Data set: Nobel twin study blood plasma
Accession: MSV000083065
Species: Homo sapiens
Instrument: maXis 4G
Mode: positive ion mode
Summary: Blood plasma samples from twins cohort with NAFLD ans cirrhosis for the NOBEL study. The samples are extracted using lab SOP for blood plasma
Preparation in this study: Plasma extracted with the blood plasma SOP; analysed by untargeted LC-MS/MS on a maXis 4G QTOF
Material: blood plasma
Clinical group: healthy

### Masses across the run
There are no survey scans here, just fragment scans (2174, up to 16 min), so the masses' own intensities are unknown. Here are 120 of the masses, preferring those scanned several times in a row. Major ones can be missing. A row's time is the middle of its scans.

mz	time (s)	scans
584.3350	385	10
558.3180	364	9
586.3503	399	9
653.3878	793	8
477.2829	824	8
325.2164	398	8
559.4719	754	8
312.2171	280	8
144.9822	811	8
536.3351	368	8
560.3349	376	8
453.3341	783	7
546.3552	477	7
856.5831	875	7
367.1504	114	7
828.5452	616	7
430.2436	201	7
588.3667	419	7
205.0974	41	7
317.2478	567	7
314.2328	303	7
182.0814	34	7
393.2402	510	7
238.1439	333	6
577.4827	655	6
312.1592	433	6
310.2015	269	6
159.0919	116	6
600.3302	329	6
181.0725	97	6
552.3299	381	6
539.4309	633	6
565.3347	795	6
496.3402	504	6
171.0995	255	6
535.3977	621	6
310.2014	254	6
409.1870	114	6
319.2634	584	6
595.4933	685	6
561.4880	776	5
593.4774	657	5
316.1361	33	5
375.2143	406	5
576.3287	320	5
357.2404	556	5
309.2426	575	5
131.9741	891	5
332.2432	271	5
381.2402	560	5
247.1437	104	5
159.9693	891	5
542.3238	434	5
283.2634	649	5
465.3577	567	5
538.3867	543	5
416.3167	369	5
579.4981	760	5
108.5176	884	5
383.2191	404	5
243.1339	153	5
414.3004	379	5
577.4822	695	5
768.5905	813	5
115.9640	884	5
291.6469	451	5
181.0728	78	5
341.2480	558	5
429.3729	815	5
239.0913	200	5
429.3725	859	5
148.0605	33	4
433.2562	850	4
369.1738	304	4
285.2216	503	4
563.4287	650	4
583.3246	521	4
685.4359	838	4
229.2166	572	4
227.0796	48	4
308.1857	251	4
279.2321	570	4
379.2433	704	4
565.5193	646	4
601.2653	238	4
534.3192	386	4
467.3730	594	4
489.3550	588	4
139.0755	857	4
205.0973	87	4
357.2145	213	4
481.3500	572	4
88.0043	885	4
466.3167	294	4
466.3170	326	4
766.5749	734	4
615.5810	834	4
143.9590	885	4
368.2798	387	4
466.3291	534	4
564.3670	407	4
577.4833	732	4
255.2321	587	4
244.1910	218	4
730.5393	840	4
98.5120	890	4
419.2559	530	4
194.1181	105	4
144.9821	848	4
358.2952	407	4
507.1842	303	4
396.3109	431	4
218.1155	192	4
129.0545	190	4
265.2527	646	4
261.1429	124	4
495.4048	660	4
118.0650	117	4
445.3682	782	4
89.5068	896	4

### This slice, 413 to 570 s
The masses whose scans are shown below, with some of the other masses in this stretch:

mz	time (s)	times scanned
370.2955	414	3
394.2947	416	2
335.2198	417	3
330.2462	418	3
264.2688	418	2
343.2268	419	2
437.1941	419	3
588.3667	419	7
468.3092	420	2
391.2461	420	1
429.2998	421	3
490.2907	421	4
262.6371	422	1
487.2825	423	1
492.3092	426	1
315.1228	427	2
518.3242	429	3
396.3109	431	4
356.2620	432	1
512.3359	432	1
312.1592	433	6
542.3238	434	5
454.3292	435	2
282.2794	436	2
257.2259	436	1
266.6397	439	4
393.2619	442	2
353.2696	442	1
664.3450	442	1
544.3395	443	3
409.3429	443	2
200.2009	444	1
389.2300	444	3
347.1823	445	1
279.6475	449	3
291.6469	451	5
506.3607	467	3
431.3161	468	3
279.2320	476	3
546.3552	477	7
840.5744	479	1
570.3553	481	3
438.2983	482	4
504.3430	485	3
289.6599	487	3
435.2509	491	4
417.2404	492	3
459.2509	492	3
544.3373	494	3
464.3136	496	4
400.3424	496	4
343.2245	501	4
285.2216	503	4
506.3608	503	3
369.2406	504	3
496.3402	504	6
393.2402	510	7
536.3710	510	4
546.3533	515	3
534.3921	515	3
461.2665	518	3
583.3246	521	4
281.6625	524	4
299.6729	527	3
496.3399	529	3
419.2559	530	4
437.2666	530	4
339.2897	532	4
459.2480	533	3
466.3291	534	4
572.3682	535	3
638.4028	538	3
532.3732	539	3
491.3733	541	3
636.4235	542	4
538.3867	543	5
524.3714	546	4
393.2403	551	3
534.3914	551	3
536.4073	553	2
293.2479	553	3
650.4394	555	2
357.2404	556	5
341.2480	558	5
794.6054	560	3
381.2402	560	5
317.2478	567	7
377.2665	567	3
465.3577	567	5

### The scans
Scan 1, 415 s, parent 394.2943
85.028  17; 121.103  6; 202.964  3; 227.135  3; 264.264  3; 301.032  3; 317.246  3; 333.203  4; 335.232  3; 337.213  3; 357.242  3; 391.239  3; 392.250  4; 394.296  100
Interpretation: Best ion formula, uncertain: C23H40NO4+. A better scan would help confirm this.

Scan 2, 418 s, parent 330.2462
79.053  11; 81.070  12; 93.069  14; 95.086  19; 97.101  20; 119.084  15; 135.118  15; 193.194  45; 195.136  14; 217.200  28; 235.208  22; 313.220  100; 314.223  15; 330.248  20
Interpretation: Best ion formula, uncertain: C18H36NO2S+. Confidence 0.89.
Peak assignments: m/z 81.070 C6H9+ | m/z 93.069 C7H9+ | m/z 95.086 C7H11+ | m/z 97.101 C7H13+ | m/z 193.194 C14H25+ loss of C4H11NO2S | m/z 313.220 C18H33O2S+ loss of NH3 | m/z 330.248 precursor

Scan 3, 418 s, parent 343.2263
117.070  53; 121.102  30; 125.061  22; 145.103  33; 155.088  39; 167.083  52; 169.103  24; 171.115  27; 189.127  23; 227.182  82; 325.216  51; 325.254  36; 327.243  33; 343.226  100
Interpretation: Best ion formula, uncertain: C22H31O3+.

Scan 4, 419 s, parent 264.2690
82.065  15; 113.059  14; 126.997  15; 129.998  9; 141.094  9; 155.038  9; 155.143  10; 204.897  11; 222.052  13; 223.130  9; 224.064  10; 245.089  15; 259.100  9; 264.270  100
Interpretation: Best ion formula, uncertain: C18H34N+. A better scan would help confirm this.

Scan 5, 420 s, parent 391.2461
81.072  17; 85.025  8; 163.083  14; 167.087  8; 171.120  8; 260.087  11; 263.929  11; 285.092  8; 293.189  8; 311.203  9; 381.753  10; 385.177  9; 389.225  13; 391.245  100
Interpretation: Best ion formula, uncertain: C21H36NaO5+. A better scan would help confirm this.

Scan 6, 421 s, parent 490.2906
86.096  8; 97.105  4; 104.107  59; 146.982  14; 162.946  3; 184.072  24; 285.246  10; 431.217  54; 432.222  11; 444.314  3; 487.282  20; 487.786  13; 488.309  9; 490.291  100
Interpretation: Tentatively the lipid LPC 14:0 (C22H46NO7P, [M+Na]+). Confidence 0.53.
Peak assignments: m/z 86.096 C5H12N+ | m/z 104.107 C5H14NO+ | m/z 146.982 C2H5NaO4P+ | m/z 285.246 C20H31N+• | m/z 431.217 C19H37NaO7P+ loss of C3H9N | m/z 490.291 precursor

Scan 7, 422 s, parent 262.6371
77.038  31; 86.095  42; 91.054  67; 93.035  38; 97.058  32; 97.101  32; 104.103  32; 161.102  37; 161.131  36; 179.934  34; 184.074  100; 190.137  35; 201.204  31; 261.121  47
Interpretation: No confident formula. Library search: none.

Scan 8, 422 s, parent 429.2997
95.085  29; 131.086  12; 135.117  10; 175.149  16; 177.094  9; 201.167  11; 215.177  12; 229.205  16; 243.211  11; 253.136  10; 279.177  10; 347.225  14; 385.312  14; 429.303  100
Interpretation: Fragments with one fitting formula: 135.117 C10H15+, 131.086 C10H11+. No confident formula. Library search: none.

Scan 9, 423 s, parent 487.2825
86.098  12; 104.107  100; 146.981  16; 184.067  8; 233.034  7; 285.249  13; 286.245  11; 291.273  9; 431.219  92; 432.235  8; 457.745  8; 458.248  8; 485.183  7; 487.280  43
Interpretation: Losses from the precursor: C4H8 to 431.219. Fragments with one fitting formula: 104.107 C5H14NO+. Often a marker: 104.107 (choline); isomers are possible. No confident formula. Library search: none.

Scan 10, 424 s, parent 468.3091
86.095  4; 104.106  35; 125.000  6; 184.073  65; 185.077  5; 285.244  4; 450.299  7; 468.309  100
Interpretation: Elutes with scan 6, and the two masses fit one molecule, C22H46NO7P, as [M+Na]+ there and [M+H]+ here. [M+H]+ of LPC 14:0, C22H46NO7P (rule-based lipid annotation).
Peak assignments: m/z 104.106 C5H14NO+ | m/z 125.000 C2H6O4P+ | m/z 450.299 C22H45NO6P+ loss of H2O | m/z 468.309 precursor

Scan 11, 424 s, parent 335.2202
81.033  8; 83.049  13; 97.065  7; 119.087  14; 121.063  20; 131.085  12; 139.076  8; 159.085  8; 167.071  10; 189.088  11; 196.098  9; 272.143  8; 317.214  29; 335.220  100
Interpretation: Best ion formula, uncertain: C18H32NaO4+. A better scan would help confirm this.

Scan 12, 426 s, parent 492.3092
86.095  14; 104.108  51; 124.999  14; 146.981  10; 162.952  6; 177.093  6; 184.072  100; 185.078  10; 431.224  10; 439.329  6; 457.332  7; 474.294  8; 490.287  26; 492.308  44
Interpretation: Probably LPC 16:2, C24H46NO7P, as [M+H]+. Confidence 0.74.
Peak assignments: m/z 104.108 C5H14NO+ | m/z 124.999 C2H6O4P+ | m/z 492.308 precursor

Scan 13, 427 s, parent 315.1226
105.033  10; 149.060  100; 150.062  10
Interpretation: Likely Diethylene glycol dibenzoate, O=C(OCCOCCOC(=O)c1ccccc1)c1ccccc1 (C18H18O5, [M+H]+). Confidence 0.84.
Chance of each structure for C18H18O5 [M+H]+: 84% Diethylene glycol dibenzoate, O=C(OCCOCCOC(=O)c1ccccc1)c1ccccc1 | 16% none of these
Peak assignments: m/z 105.033 C7H5O+ benzoyl | m/z 149.060 C9H9O2+ loss of C9H10O3

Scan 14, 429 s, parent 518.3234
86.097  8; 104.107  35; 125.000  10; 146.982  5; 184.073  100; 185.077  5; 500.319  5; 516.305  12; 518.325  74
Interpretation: Ion C26H49NO7P+, likely [M+H]+ of C26H48NO7P; structure open. Confidence 0.88.
Peak assignments: m/z 86.097 C5H12N+ | m/z 104.107 C5H14NO+ | m/z 125.000 C2H6O4P+ | m/z 518.325 precursor

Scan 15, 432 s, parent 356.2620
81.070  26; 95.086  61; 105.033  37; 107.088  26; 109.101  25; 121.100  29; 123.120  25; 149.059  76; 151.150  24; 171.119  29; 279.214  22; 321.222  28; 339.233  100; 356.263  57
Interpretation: Best ion formula, uncertain: C20H38NO2S+. A better scan would help confirm this.

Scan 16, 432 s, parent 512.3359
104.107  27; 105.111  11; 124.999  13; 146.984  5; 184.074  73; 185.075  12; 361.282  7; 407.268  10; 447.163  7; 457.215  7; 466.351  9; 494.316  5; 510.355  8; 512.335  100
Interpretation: Ion C24H51NO8P+, likely [M+H]+ of C24H50NO8P; structure open. A better scan would help confirm this. Confidence 0.75.
Peak assignments: m/z 104.107 C5H14NO+ | m/z 124.999 C2H6O4P+ | m/z 146.984 C4H4O4P+ | m/z 512.335 precursor

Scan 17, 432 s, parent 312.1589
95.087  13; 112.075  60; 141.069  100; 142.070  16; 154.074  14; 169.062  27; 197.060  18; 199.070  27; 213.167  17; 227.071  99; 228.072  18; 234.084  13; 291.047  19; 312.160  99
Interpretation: Likely Piperettine, O=C(C=CC=CC=Cc1ccc2c(c1)OCO2)N1CCCCC1 (C19H21NO3, [M+H]+). Confidence 0.70.
Chance of each structure for C19H21NO3 [M+H]+: 70% Piperettine, O=C(C=CC=CC=Cc1ccc2c(c1)OCO2)N1CCCCC1 | 30% none of these
Peak assignments: m/z 112.075 C6H10NO+ | m/z 141.069 C11H9+ loss of C8H13NO3 | m/z 197.060 C13H9O2+ loss of C6H13NO | m/z 227.071 C14H11O3+ loss of C5H11N | m/z 312.160 precursor

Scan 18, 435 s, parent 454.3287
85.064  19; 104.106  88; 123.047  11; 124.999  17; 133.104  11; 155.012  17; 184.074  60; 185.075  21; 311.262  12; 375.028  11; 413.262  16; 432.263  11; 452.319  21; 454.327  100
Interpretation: Ion C22H49NO6P+, likely [M+H]+ of C22H48NO6P; structure open.

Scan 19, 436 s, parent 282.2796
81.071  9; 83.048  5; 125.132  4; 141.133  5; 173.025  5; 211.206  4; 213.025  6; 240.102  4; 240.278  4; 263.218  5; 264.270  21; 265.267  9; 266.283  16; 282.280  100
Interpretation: Best ion formula, uncertain: C18H36NO+.

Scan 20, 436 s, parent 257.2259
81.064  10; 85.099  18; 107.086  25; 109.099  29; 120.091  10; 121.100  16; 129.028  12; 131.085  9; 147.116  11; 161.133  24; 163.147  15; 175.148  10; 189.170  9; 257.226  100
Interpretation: Best ion formula, uncertain: C19H29+.

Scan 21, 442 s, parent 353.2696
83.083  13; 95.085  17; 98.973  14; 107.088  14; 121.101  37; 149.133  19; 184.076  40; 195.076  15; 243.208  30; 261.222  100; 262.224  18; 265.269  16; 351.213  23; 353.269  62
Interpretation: Fragments with one fitting formula: 121.101 C9H13+. No confident formula. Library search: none.

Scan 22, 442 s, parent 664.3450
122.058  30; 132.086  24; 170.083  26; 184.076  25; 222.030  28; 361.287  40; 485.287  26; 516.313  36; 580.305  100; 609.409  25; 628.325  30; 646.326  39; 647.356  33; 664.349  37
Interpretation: Best ion formula, uncertain: C31H55NO12P+. A better scan would help confirm this.

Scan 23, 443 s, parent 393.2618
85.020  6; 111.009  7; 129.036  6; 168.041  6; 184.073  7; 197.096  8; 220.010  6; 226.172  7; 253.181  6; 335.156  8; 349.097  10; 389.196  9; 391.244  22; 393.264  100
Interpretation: Fragments with one fitting formula: 168.041 C6H6N3O3+. No confident formula. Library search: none.

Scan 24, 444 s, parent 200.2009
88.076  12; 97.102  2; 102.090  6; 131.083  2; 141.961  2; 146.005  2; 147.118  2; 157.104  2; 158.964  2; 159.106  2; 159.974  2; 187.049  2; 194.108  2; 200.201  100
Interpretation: Ion C12H26NO+, likely [M+H]+ of C12H25NO; structure open.

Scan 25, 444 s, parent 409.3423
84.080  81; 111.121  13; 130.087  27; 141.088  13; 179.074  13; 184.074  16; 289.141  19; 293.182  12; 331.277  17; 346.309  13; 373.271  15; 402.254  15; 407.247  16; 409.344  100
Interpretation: Tentatively the lipid FA 18:2 amide of lysine (C24H44N2O3, [M+H]+).

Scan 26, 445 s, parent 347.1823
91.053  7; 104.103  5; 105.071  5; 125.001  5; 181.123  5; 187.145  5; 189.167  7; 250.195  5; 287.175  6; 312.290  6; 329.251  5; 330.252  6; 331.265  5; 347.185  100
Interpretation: Best ion formula, uncertain: C18H28NaO5+. Another ion of the same compound would help confirm this.

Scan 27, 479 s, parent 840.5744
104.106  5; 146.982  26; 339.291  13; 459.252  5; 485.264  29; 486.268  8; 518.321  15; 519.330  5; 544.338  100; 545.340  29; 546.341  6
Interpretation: Best ion formula, uncertain: C44H84NNaO10P+. Another ion of the same compound would help confirm this. Confidence 0.56.
Peak assignments: m/z 104.106 C5H14NO+ | m/z 146.982 C2H5NaO4P+ | m/z 339.291 C21H39O3+ | m/z 485.264 C23H43NaO7P+ | m/z 518.321 C24H50NNaO7P+

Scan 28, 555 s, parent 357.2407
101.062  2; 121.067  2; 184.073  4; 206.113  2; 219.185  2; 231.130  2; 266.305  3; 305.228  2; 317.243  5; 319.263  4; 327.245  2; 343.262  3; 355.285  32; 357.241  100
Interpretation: Best ion formula, uncertain: C21H34NaO3+. A better scan would help confirm this.

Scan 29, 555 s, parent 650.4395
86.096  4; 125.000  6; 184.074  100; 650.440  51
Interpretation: Tentatively the lipid PC 25:1;O (C33H64NO9P, [M+H]+). Confidence 0.53.
Peak assignments: m/z 86.096 C5H12N+ | m/z 125.000 C2H6O4P+ | m/z 650.440 precursor

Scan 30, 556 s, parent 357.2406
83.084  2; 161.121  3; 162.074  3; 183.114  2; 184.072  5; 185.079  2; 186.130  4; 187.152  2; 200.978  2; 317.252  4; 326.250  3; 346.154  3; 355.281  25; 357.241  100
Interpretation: Best ion formula, uncertain: C21H34NaO3+. A better scan would help confirm this.

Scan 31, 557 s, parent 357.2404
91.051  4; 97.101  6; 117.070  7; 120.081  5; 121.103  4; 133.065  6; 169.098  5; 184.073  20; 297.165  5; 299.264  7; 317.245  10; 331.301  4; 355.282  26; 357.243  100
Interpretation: Fragments with one fitting formula: 169.098 C8H13N2O2+, 120.081 C8H10N+, 117.070 C9H9+, 97.101 C7H13+. Often a marker: 120.081 (phenylalanine immonium); isomers are possible. No confident formula. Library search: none.

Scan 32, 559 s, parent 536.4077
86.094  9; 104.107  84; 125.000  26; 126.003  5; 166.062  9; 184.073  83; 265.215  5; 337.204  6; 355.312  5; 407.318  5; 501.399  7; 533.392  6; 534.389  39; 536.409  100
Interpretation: Ion C28H59NO6P+, likely [M+H]+ of C28H58NO6P; structure open. Confidence 0.93.
Peak assignments: m/z 104.107 C5H14NO+ | m/z 125.000 C2H6O4P+ | m/z 166.062 C5H13NO3P+ | m/z 536.409 precursor

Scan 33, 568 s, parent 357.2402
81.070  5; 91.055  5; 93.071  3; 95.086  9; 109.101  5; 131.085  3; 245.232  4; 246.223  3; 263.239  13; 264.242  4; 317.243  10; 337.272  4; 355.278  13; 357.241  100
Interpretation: Best ion formula, uncertain: C21H34NaO3+.

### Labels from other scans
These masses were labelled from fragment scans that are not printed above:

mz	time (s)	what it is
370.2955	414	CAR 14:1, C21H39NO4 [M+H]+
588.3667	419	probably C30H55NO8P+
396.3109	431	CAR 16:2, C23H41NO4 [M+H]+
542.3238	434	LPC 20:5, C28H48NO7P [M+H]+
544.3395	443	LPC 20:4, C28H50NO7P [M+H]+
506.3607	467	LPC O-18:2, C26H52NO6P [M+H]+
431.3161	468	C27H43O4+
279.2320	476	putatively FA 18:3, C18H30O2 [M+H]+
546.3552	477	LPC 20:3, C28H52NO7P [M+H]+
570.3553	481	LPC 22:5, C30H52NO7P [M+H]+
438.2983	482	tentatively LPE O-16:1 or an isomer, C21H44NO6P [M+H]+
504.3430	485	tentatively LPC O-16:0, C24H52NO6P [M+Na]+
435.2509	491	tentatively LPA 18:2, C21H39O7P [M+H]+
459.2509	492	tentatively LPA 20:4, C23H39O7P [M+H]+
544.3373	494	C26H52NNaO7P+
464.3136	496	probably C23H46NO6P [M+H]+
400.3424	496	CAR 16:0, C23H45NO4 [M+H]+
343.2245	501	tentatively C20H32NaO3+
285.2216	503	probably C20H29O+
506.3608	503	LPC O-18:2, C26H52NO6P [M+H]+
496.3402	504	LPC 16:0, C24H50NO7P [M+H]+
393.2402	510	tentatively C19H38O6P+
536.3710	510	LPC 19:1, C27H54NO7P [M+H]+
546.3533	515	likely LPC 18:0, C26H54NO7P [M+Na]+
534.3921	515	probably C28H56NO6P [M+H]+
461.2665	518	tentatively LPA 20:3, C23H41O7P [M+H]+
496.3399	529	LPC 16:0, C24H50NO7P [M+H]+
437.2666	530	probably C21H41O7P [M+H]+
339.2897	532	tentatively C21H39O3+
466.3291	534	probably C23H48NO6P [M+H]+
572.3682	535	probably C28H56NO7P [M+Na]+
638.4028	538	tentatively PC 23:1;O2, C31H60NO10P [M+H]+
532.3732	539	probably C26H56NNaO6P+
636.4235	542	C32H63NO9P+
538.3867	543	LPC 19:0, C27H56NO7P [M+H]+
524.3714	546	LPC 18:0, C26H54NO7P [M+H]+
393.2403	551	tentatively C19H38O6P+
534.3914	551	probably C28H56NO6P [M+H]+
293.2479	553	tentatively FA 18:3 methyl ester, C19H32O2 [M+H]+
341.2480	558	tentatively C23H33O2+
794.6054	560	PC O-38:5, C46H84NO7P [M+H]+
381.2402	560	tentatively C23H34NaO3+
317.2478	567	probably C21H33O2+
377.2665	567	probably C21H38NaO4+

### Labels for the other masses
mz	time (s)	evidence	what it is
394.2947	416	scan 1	tentatively C23H40NO4+
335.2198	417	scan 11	tentatively C18H32NaO4+
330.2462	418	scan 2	tentatively C18H36NO2S+
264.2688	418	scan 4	tentatively C18H34N+
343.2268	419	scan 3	tentatively C22H31O3+
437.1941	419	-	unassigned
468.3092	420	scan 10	LPC 14:0, C22H46NO7P [M+H]+
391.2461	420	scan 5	tentatively C21H36NaO5+
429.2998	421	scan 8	unassigned
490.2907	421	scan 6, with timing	probably [M+Na]+ of the molecule that gives 468.3092 (LPC 14:0)
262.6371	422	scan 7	unassigned
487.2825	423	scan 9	unassigned
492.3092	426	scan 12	likely LPC 16:2, C24H46NO7P [M+H]+
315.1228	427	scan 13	likely Diethylene glycol dibenzoate, C18H18O5 [M+H]+, usually a lab contaminant
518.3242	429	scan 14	probably C26H48NO7P [M+H]+
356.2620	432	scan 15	tentatively C20H38NO2S+
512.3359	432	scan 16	probably C24H50NO8P [M+H]+
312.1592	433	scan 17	likely Piperettine, C19H21NO3 [M+H]+
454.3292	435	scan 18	probably C22H48NO6P [M+H]+
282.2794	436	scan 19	tentatively C18H36NO+
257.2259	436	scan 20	tentatively C19H29+
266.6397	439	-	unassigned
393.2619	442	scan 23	unassigned
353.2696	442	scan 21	unassigned
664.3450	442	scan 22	tentatively C31H55NO12P+
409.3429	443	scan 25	tentatively FA 18:2 amide of lysine, C24H44N2O3 [M+H]+
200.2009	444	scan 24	probably C12H25NO [M+H]+
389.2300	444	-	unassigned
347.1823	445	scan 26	tentatively C18H28NaO5+
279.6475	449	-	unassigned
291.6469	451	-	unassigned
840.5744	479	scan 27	tentatively C44H84NNaO10P+
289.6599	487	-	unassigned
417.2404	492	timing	probably [M+H-H2O]+ of the molecule that gives 435.2509 (tentatively LPA 18:2)
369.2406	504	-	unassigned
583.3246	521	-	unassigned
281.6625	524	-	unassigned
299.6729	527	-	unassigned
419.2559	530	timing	probably [M+H-H2O]+ of the molecule that gives 437.2666 (C21H41O7P)
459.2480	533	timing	probably [M+Na]+ of the molecule that gives 437.2666 (C21H41O7P)
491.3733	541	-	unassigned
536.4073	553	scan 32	probably C28H58NO6P [M+H]+
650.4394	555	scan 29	tentatively PC 25:1;O, C33H64NO9P [M+H]+
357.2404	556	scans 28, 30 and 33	tentatively C21H34NaO3+
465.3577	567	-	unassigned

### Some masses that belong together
- At 420 s, 2 masses probably come from one molecule, LPC 14:0 (C22H46NO7P): 468.3092 [M+H]+ and 490.2907 [M+Na]+.
- At 491 s, 2 masses probably come from one molecule, tentatively LPA 18:2 (C21H39O7P): 435.2509 [M+H]+ and 417.2404 [M+H-H2O]+.
- At 530 s, 3 masses probably come from one molecule, C21H41O7P: 437.2666 [M+H]+, 459.2480 [M+Na]+ and 419.2559 [M+H-H2O]+.